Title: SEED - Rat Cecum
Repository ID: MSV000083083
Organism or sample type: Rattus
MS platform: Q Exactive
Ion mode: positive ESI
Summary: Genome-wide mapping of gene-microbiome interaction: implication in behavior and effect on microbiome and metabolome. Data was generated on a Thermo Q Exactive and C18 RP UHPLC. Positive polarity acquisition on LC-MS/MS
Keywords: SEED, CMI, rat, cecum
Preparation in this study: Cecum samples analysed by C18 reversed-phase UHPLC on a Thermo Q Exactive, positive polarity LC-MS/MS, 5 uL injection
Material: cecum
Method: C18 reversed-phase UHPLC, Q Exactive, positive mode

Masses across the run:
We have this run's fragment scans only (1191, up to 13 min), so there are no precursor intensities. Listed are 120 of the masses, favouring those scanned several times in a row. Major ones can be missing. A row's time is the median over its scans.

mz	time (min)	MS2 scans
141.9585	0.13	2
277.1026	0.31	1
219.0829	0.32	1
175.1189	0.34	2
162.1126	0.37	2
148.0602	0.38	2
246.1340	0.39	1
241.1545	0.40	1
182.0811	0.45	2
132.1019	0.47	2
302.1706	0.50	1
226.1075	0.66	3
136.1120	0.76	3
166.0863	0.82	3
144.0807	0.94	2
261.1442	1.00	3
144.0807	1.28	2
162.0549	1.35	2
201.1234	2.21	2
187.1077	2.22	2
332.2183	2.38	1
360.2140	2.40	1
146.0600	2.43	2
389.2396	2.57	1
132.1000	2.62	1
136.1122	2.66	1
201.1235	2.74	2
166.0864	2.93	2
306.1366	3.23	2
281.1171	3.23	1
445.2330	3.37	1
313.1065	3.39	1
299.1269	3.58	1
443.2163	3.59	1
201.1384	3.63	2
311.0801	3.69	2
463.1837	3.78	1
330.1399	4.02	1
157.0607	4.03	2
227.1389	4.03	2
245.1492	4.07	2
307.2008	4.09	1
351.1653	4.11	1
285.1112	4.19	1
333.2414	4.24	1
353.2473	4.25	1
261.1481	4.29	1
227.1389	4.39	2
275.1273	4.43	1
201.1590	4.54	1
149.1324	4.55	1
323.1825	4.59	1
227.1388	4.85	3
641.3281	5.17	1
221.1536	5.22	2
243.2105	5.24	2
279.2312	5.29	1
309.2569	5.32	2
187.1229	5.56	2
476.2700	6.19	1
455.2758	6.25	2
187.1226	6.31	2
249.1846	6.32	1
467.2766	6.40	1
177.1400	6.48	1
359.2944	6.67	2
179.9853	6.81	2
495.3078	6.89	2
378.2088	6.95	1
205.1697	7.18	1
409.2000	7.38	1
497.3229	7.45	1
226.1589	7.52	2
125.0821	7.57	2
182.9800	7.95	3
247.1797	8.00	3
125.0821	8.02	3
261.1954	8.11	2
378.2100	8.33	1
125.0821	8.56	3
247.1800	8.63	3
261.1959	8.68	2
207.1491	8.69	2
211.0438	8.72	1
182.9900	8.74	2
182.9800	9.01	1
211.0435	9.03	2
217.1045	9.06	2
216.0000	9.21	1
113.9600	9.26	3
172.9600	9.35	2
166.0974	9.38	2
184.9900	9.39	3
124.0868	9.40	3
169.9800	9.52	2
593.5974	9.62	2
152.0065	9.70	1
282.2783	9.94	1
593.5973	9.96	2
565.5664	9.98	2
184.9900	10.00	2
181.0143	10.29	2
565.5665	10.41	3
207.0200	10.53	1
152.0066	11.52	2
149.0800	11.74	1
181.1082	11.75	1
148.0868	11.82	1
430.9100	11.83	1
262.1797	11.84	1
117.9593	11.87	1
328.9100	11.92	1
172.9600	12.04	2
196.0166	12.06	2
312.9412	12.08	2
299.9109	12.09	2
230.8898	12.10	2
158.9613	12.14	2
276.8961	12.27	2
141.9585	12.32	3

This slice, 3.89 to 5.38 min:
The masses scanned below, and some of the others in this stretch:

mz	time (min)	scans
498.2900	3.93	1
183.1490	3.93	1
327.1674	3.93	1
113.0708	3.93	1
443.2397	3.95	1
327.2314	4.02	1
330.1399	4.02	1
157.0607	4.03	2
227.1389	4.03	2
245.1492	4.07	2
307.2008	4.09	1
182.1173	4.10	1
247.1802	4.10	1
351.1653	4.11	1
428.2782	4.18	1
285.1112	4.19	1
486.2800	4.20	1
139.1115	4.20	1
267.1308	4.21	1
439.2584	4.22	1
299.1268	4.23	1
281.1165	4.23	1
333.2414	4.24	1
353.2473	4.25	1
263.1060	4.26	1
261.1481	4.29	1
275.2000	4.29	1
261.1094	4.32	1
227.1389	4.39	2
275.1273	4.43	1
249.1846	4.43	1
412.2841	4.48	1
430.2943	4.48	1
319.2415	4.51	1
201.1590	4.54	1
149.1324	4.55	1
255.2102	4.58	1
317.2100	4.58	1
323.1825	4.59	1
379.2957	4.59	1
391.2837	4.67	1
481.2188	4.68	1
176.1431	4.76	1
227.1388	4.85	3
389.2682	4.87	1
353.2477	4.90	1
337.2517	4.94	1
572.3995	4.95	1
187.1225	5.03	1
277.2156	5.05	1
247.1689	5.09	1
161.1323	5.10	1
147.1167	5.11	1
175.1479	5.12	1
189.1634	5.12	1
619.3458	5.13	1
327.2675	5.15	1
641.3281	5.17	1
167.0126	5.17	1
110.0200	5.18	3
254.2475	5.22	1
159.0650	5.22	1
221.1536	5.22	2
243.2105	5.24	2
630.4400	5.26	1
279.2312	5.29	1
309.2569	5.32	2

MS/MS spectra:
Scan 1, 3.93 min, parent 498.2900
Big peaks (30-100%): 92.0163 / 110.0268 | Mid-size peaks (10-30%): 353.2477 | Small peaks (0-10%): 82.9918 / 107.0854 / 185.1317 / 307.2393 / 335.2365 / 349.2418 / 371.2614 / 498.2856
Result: Best ion formula, uncertain: C26H44NO6S+. Likely class: Steroids and steroid derivatives.
Assigned peaks: m/z 92.0163 C2H6NOS+ | m/z 107.0854 C8H11+ | m/z 110.0268 C2H8NO2S+ | m/z 185.1317 C14H17+ | m/z 335.2365 C24H31O+ | m/z 349.2418 C18H37O4S+ loss of C8H7NO2 | m/z 353.2477 C24H33O2+ | m/z 371.2614 C21H39O3S+ loss of C5H5NO3 | m/z 498.2856 C26H44NO6S+ precursor

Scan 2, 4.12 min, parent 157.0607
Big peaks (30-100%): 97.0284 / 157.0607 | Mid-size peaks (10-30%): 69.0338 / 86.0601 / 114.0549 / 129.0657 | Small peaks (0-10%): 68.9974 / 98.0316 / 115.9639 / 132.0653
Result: The ion is C6H9N2O3+. Likely class: Diazines. May be an in-source fragment.
Assigned peaks: m/z 68.9974 C3HO2+ loss of C3H8N2O | m/z 69.0338 C4H5O+ loss of C2H4N2O2 | m/z 86.0601 C4H8NO+ loss of C2HNO2 | m/z 97.0284 C5H5O2+ loss of CH4N2O | m/z 114.0549 C5H8NO2+ loss of HNCO | m/z 129.0657 C5H9N2O2+ loss of CO | m/z 157.0607 C6H9N2O3+ precursor

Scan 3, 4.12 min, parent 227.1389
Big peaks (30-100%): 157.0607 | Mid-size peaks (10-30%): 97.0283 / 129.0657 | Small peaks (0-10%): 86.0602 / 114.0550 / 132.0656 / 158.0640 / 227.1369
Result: Likely formula C11H18N2O3 ([M+H]+, ion C11H19N2O3+). Likely class: Azolidines.
Assigned peaks: m/z 86.0602 C4H8NO+ loss of C7H11NO2 | m/z 97.0283 C5H5O2+ loss of C6H14N2O | m/z 114.0550 C5H8NO2+ loss of C6H11NO | m/z 129.0657 C5H9N2O2+ loss of C6H10O | m/z 157.0607 C6H9N2O3+ loss of C5H10 | m/z 227.1369 C11H19N2O3+ precursor

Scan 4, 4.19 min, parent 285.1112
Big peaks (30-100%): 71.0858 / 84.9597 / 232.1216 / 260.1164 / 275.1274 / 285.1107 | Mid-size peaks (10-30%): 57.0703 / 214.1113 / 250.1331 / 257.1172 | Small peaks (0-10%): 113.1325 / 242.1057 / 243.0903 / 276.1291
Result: Likely calcium adduct ion: CaC11H21N2O4+.

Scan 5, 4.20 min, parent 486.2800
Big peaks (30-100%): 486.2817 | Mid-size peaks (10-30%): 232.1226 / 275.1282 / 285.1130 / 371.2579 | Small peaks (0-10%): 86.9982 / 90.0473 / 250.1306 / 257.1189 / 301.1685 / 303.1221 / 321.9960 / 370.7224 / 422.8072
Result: Best ion formula, uncertain: C26H41NNaO6+. This ion alone may not settle the call.
Assigned peaks: m/z 90.0473 C7H6+• | m/z 257.1189 C19H15N+• | m/z 275.1282 C16H19O4+ | m/z 301.1685 C18H23NO3+• | m/z 303.1221 C17H19O5+ | m/z 371.2579 C24H35O3+ loss of C2H6NNaO3 | m/z 486.2817 C26H41NNaO6+ precursor

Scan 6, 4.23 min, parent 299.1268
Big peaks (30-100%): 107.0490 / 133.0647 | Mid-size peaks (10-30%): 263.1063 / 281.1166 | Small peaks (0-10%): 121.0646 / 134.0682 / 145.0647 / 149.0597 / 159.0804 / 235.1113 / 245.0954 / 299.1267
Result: [M+H]+ of Enterolactone (C18H18O4); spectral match. O=C1OCC(Cc2cccc(O)c2)C1Cc1cccc(O)c1. Class: Lignans, neolignans and related compounds > Furanoid lignans.
Assigned peaks: m/z 107.0490 C7H7O+ (*Cc1cccc(O)c1) | m/z 121.0646 C8H9O+ loss of C10H10O3 | m/z 133.0647 C9H9O+ loss of C9H10O3 | m/z 145.0647 C10H9O+ loss of C8H10O3 | m/z 149.0597 C9H9O2+ loss of C9H10O2 | m/z 159.0804 C11H11O+ loss of C7H8O3 | m/z 235.1113 C17H15O+ loss of CH2O2 + H2O | m/z 245.0954 C18H13O+ loss of 3 H2O | m/z 263.1063 C18H15O2+ loss of 2 H2O | m/z 281.1166 C18H17O3+ loss of H2O | m/z 299.1267 C18H19O4+ precursor

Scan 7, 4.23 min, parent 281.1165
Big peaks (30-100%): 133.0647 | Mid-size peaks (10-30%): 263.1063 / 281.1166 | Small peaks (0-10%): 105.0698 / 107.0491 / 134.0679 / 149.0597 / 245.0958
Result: Appears at about the same time as scan 6, and together they fit one molecule, C18H18O4, as [M+H]+ there and [M+H-H2O]+ here. That would make the ion C18H17O3+.
Assigned peaks: m/z 107.0491 C7H7O+ loss of C11H10O2 | m/z 133.0647 C9H9O+ loss of C9H8O2 | m/z 149.0597 C9H9O2+ loss of C9H8O | m/z 245.0958 C18H13O+ loss of 2 H2O | m/z 263.1063 C18H15O2+ loss of H2O | m/z 281.1166 C18H17O3+ precursor

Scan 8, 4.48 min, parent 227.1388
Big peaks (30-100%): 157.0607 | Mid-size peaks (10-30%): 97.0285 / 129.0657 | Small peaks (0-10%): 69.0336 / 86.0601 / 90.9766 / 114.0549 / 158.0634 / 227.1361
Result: Likely formula C11H18N2O3 ([M+H]+, ion C11H19N2O3+). Likely class: Azolidines.
Assigned peaks: m/z 69.0336 C4H5O+ loss of C7H14N2O2 | m/z 86.0601 C4H8NO+ loss of C7H11NO2 | m/z 97.0285 C5H5O2+ loss of C6H14N2O | m/z 114.0549 C5H8NO2+ loss of C6H11NO | m/z 129.0657 C5H9N2O2+ loss of C6H10O | m/z 157.0607 C6H9N2O3+ loss of C5H10

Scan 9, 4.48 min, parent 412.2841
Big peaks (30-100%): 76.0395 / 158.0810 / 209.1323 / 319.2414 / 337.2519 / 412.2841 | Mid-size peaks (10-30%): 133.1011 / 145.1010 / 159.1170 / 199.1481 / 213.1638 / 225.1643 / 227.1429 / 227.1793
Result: Level 3: related to the [M+H-2H2O]+ ion of Glycoursodeoxycholic acid, CC(CCC(=O)NCC(=O)O)C1CCC2C3C(O)CC4CC(O)CCC4(C)C3CCC12C, with -H2 (-2.0157 Da). 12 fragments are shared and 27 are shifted. Ion formula C26H38NO3+. The formula is firmer than the structure.
Assigned peaks: m/z 76.0395 C2H6NO2+ | m/z 133.1011 C10H13+ | m/z 145.1010 C11H13+ | m/z 158.0810 C7H12NO3+ | m/z 159.1170 C12H15+ | m/z 199.1481 C15H19+ | m/z 209.1323 C16H17+ | m/z 213.1638 C16H21+ loss of C10H17NO3 | m/z 225.1643 C17H21+ loss of C9H17NO3 | m/z 227.1429 C16H19O+ loss of C10H19NO2 | m/z 227.1793 C17H23+ loss of C9H15NO3 | m/z 319.2414 C24H31+ loss of C2H7NO3 | m/z 337.2519 C24H33O+ loss of C2H5NO2 | m/z 412.2841 C26H38NO3+ precursor

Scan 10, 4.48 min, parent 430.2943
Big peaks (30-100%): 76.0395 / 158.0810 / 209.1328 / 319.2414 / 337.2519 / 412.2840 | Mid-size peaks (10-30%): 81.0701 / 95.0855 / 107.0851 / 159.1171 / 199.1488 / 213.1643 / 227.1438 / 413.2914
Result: Level 2: glycocholic acid | C26H43NO6 | [M+H-2H2O]+ | CC(CCC(=O)NCC(=O)O)C1CCC2C3C(O)CC4CC(O)CCC4(C)C3CC(O)C12C. Belongs to Steroids and steroid derivatives.
Assigned peaks: m/z 76.0395 C2H6NO2+ | m/z 81.0701 C6H9+ | m/z 95.0855 C7H11+ | m/z 107.0851 C8H11+ | m/z 158.0810 C7H12NO3+ (*C(C)CCC(=O)NCC(=O)O) | m/z 159.1171 C12H15+ | m/z 199.1488 C15H19+ | m/z 209.1328 C16H17+ | m/z 213.1643 C16H21+ | m/z 227.1438 C16H19O+ | m/z 319.2414 C24H31+ | m/z 337.2519 C24H33O+ loss of C2H7NO3 | m/z 412.2840 C26H38NO3+ loss of H2O

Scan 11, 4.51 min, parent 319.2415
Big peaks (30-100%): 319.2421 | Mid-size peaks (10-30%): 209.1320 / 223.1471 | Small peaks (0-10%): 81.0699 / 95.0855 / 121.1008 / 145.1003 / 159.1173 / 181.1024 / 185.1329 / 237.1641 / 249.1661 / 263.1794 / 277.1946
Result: Best ion formula, uncertain: C24H31+.
Assigned peaks: m/z 81.0699 C6H9+ | m/z 95.0855 C7H11+ | m/z 121.1008 C9H13+ loss of C15H18 | m/z 145.1003 C11H13+ loss of C13H18 | m/z 159.1173 C12H15+ loss of C12H16 | m/z 185.1329 C14H17+ loss of C10H14 | m/z 209.1320 C16H17+ loss of C8H14 | m/z 223.1471 C17H19+ loss of C7H12 | m/z 237.1641 C18H21+ loss of C6H10 | m/z 263.1794 C20H23+ loss of C4H8 | m/z 277.1946 C21H25+ loss of C3H6 | m/z 319.2421 C24H31+ precursor

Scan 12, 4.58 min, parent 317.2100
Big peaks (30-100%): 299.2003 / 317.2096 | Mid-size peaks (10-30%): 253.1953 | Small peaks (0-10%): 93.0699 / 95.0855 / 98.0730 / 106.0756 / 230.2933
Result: The ion is C20H29O3+.
Ranked candidates for C20H28O3 [M+H]+: CC1(C(=O)O)CCCC2(C)C3=CCC4CC3(C=C4CO)CCC12: 16% | CC(C)c1ccc2c(c1)C(O)CC1C(C)(C(=O)O)CCCC21C: 8% | C=C1CC23CC1CCC2C1(C)CCCCC2C(=O)OC(C21)C3O: 5% | other: 71%
Assigned peaks: m/z 93.0699 C7H9+ | m/z 95.0855 C7H11+ | m/z 253.1953 C19H25+ loss of CH2O2 + H2O | m/z 299.2003 C20H27O2+ loss of H2O | m/z 317.2096 C20H29O3+ precursor

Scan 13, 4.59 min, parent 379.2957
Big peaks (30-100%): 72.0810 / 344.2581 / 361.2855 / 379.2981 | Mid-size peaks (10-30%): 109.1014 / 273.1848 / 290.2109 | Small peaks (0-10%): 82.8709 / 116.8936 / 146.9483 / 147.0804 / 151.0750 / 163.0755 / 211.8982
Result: Likely formula C22H38N2O3 ([M+H]+, ion C22H39N2O3+).
Assigned peaks: m/z 72.0810 C4H10N+ | m/z 109.1014 C8H13+ | m/z 147.0804 C10H11O+ | m/z 151.0750 C9H11O2+ | m/z 163.0755 C10H11O2+ | m/z 290.2109 C18H28NO2+ loss of C4H11NO | m/z 344.2581 C22H34NO2+ loss of H2O + NH3 | m/z 361.2855 C22H37N2O2+ loss of H2O | m/z 379.2981 C22H39N2O3+ precursor

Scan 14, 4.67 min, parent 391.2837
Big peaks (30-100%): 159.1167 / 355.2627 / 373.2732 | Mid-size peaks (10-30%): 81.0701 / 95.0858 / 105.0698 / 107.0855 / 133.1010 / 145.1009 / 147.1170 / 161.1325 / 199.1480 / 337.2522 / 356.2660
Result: Likely formula C24H38O4 ([M+H]+, ion C24H39O4+). Likely class: Steroids and steroid derivatives.
Ranked candidates for C24H38O4 [M+H]+: CC(CCC(=O)O)C1CCC2C3CC(=O)C4CC(O)CCC4(C)C3CCC12C: 9% | 3beta,7beta-Dihydroxychol-5-en-24-oic Acid, CC(CCC(=O)O)C1CCC2C3C(O)C=C4CC(O)CCC4(C)C3CCC12C: 5% | other: 86%
Assigned peaks: m/z 81.0701 C6H9+ | m/z 95.0858 C7H11+ | m/z 105.0698 C8H9+ | m/z 107.0855 C8H11+ | m/z 133.1010 C10H13+ | m/z 145.1009 C11H13+ | m/z 147.1170 C11H15+ | m/z 159.1167 C12H15+ | m/z 161.1325 C12H17+ | m/z 199.1480 C15H19+ loss of C9H20O4 | m/z 337.2522 C24H33O+ loss of 3 H2O | m/z 355.2627 C24H35O2+ loss of 2 H2O | m/z 373.2732 C24H37O3+ loss of H2O

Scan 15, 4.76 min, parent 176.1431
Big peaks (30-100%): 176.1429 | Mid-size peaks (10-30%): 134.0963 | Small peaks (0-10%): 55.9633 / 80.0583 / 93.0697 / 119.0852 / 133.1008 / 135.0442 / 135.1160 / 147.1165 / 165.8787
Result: The ion is C12H18N+.
Assigned peaks: m/z 93.0697 C7H9+ loss of C5H9N | m/z 119.0852 C9H11+ loss of C3H7N | m/z 133.1008 C10H13+ loss of C2H5N | m/z 134.0963 C9H12N+ loss of C3H6 | m/z 135.1160 C10H15+ loss of C2H3N | m/z 147.1165 C11H15+ loss of CH3N | m/z 176.1429 C12H18N+ precursor

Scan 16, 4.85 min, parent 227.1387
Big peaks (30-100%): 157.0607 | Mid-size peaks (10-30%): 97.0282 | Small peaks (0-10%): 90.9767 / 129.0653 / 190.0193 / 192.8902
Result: Likely formula C11H18N2O3 ([M+H]+, ion C11H19N2O3+). Likely class: Azolidines.
Assigned peaks: m/z 97.0282 C5H5O2+ loss of C6H14N2O | m/z 129.0653 C5H9N2O2+ loss of C6H10O | m/z 157.0607 C6H9N2O3+ loss of C5H10

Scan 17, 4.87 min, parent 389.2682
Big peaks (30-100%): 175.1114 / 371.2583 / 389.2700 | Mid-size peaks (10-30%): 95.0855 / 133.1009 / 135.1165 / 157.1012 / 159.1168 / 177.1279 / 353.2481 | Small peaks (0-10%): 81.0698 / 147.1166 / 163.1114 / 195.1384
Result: Likely formula C24H36O4 ([M+H]+, ion C24H37O4+). Likely class: Steroids and steroid derivatives.
Assigned peaks: m/z 81.0698 C6H9+ | m/z 95.0855 C7H11+ | m/z 133.1009 C10H13+ | m/z 135.1165 C10H15+ | m/z 147.1166 C11H15+ | m/z 157.1012 C12H13+ | m/z 159.1168 C12H15+ | m/z 163.1114 C11H15O+ | m/z 175.1114 C12H15O+ | m/z 177.1279 C12H17O+ | m/z 195.1384 C12H19O2+ loss of C12H18O2 | m/z 353.2481 C24H33O2+ loss of 2 H2O | m/z 371.2583 C24H35O3+ loss of H2O | m/z 389.2700 C24H37O4+ precursor

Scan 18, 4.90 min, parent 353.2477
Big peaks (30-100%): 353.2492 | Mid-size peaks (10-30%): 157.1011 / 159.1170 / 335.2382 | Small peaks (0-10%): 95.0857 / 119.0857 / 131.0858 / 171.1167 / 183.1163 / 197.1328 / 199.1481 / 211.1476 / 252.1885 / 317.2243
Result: Comes out with scan 17, and the two masses fit one molecule, C24H36O4, as [M+H]+ there and [M+H-2H2O]+ here. That would make the ion C24H33O2+.
Assigned peaks: m/z 95.0857 C7H11+ | m/z 119.0857 C9H11+ | m/z 131.0858 C10H11+ | m/z 157.1011 C12H13+ loss of C12H20O2 | m/z 159.1170 C12H15+ loss of C12H18O2 | m/z 171.1167 C13H15+ loss of C11H18O2 | m/z 183.1163 C14H15+ loss of C10H18O2 | m/z 197.1328 C15H17+ loss of C9H16O2 | m/z 199.1481 C15H19+ loss of C9H14O2 | m/z 211.1476 C16H19+ loss of C8H14O2 | m/z 335.2382 C24H31O+ loss of H2O | m/z 353.2492 C24H33O2+ precursor

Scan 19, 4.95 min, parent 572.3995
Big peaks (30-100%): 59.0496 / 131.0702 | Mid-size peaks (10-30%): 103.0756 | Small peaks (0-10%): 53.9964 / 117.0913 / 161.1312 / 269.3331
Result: Likely formula C27H54O11 ([M+NH4]+, ion C27H58NO11+).
Ranked candidates for C27H54O11 [M+NH4]+: CC(O)COC(C)COC(C)COC(C)COC(C)COC(C)COC(C)COC(C)COC(C)C(=O)O (in silico): 10% | CC(O)COC(C)COC(C)COC(C)C(=O)OC(C)COC(C)COC(C)COC(C)COC(C)CO: 8% | CC(O)COC(C)COC(C)COC(C)COC(C)COC(C)COC(C)COC(C)COCCC(=O)O: 7% | other: 75%
Assigned peaks: m/z 59.0496 C3H7O+ | m/z 103.0756 C5H11O2+ | m/z 117.0913 C6H13O2+ | m/z 131.0702 C6H11O3+

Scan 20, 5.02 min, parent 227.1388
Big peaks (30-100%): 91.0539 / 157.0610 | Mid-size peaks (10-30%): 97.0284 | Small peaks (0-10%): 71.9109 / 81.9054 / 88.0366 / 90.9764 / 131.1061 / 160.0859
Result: Likely formula C11H18N2O3 ([M+H]+, ion C11H19N2O3+). Likely class: Azolidines.
Assigned peaks: m/z 91.0539 C7H7+ loss of C4H12N2O3 | m/z 97.0284 C5H5O2+ loss of C6H14N2O | m/z 131.1061 C7H15O2+ loss of C4H4N2O | m/z 157.0610 C6H9N2O3+ loss of C5H10

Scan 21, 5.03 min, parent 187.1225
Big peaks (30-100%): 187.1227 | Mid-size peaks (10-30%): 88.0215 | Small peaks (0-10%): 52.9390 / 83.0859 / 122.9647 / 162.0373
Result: Best ion formula, uncertain: C12H15N2+.

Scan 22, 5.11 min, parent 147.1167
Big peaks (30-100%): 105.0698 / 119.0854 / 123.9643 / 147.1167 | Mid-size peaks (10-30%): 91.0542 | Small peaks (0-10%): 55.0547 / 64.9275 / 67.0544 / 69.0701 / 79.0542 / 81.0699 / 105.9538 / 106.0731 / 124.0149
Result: The ion is C11H15+.
Assigned peaks: m/z 55.0547 C4H7+ loss of C7H8 | m/z 67.0544 C5H7+ loss of C6H8 | m/z 69.0701 C5H9+ loss of C6H6 | m/z 79.0542 C6H7+ loss of C5H8 | m/z 81.0699 C6H9+ loss of C5H6 | m/z 91.0542 C7H7+ loss of C4H8 | m/z 105.0698 C8H9+ loss of C3H6 | m/z 119.0854 C9H11+ loss of C2H4 | m/z 147.1167 C11H15+ precursor

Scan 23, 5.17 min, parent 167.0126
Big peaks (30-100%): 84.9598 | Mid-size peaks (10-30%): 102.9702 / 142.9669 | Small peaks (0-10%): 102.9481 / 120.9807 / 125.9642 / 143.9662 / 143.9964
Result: Likely inorganic or metal-containing ion.

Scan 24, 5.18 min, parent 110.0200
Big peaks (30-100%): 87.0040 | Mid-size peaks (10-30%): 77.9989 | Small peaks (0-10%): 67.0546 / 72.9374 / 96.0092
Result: Likely inorganic or metal-containing ion. This scan alone may not settle the call.

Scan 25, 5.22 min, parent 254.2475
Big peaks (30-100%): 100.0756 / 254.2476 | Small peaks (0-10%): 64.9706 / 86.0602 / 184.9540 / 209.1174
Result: The ion is C16H32NO+.
Assigned peaks: m/z 86.0602 C4H8NO+ loss of C12H24 | m/z 100.0756 C5H10NO+ loss of C11H22 | m/z 254.2476 C16H32NO+ precursor

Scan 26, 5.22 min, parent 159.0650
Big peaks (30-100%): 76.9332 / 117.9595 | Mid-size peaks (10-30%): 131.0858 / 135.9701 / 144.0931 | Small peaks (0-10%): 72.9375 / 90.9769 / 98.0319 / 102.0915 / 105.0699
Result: Likely inorganic or metal-containing ion. This scan alone may not settle the call.

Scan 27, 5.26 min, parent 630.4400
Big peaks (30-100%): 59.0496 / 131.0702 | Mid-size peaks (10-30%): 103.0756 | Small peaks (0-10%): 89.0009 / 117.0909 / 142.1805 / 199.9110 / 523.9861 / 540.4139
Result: Likely formula C30H60O12 ([M+NH4]+, ion C30H64NO12+).
Ranked candidates for C30H60O12 [M+NH4]+: CC(O)COC(C)COC(C)COC(C)COC(C)COC(C)COC(C)COC(C)COC(C)COC(C)C(=O)O (in silico): 11% | CC(O)COC(C)COC(C)COC(C)COC(C)COC(C)COC(C)COC(C)COC(C)COCCC(=O)O: 4% | other: 85%
Assigned peaks: m/z 59.0496 C3H7O+ | m/z 103.0756 C5H11O2+ | m/z 117.0909 C6H13O2+ | m/z 131.0702 C6H11O3+

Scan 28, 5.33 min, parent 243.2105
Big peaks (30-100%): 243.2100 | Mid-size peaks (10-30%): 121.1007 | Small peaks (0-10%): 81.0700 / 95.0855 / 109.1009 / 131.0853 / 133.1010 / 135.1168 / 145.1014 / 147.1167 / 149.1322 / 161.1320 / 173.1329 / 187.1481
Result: The ion is C18H27+.
Assigned peaks: m/z 81.0700 C6H9+ loss of C12H18 | m/z 95.0855 C7H11+ loss of C11H16 | m/z 109.1009 C8H13+ loss of C10H14 | m/z 121.1007 C9H13+ loss of C9H14 | m/z 131.0853 C10H11+ loss of C8H16 | m/z 133.1010 C10H13+ loss of C8H14 | m/z 135.1168 C10H15+ loss of C8H12 | m/z 145.1014 C11H13+ loss of C7H14 | m/z 147.1167 C11H15+ loss of C7H12 | m/z 149.1322 C11H17+ loss of C7H10 | m/z 161.1320 C12H17+ loss of C6H10 | m/z 173.1329 C13H17+ loss of C5H10 | m/z 187.1481 C14H19+ loss of C4H8 | m/z 243.2100 C18H27+ precursor

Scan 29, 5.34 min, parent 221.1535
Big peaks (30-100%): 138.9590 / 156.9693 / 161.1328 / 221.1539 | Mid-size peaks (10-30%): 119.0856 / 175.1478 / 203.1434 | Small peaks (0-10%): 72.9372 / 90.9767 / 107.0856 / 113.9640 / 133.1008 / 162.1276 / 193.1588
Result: Best ion formula, uncertain: C14H21O2+.

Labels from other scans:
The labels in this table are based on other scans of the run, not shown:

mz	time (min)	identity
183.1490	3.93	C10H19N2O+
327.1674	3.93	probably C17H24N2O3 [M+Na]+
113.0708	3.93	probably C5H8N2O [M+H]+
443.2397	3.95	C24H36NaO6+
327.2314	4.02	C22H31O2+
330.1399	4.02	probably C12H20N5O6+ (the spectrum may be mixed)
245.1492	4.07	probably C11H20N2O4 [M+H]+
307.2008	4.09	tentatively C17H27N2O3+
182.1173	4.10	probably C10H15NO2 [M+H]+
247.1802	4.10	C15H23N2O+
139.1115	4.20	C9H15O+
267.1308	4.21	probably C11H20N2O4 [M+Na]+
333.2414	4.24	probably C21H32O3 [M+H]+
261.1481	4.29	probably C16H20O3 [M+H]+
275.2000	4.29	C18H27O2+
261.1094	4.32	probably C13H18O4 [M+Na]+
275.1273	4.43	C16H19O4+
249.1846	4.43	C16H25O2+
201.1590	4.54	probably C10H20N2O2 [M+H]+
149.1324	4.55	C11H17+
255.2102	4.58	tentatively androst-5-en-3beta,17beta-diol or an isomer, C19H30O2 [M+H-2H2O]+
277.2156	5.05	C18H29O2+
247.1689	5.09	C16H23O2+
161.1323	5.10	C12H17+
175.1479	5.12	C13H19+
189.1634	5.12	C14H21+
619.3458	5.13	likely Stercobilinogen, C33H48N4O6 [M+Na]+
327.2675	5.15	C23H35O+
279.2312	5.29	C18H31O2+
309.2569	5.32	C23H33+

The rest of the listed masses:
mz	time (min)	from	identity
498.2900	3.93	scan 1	tentatively C26H44NO6S+
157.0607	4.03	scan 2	C6H9N2O3+
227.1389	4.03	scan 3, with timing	probably [M+H-H2O]+ of the molecule that gives 245.1492 (C11H20N2O4)
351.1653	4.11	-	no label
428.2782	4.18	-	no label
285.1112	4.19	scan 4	probably a calcium adduct ion
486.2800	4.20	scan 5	tentatively C26H41NNaO6+
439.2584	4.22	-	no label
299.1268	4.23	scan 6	putatively Enterolactone, C18H18O4 [M+H]+
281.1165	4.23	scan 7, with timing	probably [M+H-H2O]+ of the molecule that gives 299.1268 (putatively Enterolactone)
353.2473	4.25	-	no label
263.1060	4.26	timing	probably [M+H-2H2O]+ of the molecule that gives 299.1268 (putatively Enterolactone)
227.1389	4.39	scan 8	probably C11H18N2O3 [M+H]+
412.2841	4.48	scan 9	C26H38NO3+
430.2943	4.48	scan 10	putatively glycocholic acid, C26H43NO6 [M+H-2H2O]+
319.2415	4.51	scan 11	tentatively C24H31+
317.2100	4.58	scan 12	C20H29O3+
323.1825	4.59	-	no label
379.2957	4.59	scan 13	probably C22H38N2O3 [M+H]+
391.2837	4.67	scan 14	probably C24H38O4 [M+H]+
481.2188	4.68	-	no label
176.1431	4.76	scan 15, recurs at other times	C12H18N+ (perhaps background, or a peak's tail)
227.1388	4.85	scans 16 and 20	probably C11H18N2O3 [M+H]+
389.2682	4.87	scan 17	probably C24H36O4 [M+H]+
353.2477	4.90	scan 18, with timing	probably [M+H-2H2O]+ of the molecule that gives 389.2682 (C24H36O4)
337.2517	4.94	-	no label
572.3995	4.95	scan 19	probably C27H54O11 [M+NH4]+
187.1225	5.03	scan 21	tentatively C12H15N2+
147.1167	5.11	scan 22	C11H15+
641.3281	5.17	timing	probably [M+2Na-H]+ of the molecule that gives 619.3458 (likely Stercobilinogen)
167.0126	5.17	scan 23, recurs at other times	probably an inorganic or metal-containing ion (perhaps background, or a peak's tail)
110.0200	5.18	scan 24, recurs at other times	probably an inorganic or metal-containing ion (perhaps background, or a peak's tail)
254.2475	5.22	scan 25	C16H32NO+
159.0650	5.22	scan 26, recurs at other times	probably an inorganic or metal-containing ion (perhaps background, or a peak's tail)
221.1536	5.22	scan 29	tentatively C14H21O2+
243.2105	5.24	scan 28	C18H27+
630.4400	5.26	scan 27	probably C30H60O12 [M+NH4]+

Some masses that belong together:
- At 4.07 min, 2 masses probably come from one molecule, C11H20N2O4: 245.1492 [M+H]+ and 227.1389 [M+H-H2O]+.
- At 4.23 min, 3 masses probably come from one molecule, putatively Enterolactone (C18H18O4): 299.1268 [M+H]+, 281.1165 [M+H-H2O]+ and 263.1060 [M+H-2H2O]+.
- At 4.87 min, 2 masses probably come from one molecule, C24H36O4: 389.2682 [M+H]+ and 353.2477 [M+H-2H2O]+.
- At 5.13 min, 2 masses probably come from one molecule, likely Stercobilinogen (C33H48N4O6): 619.3458 [M+Na]+ and 641.3281 [M+2Na-H]+.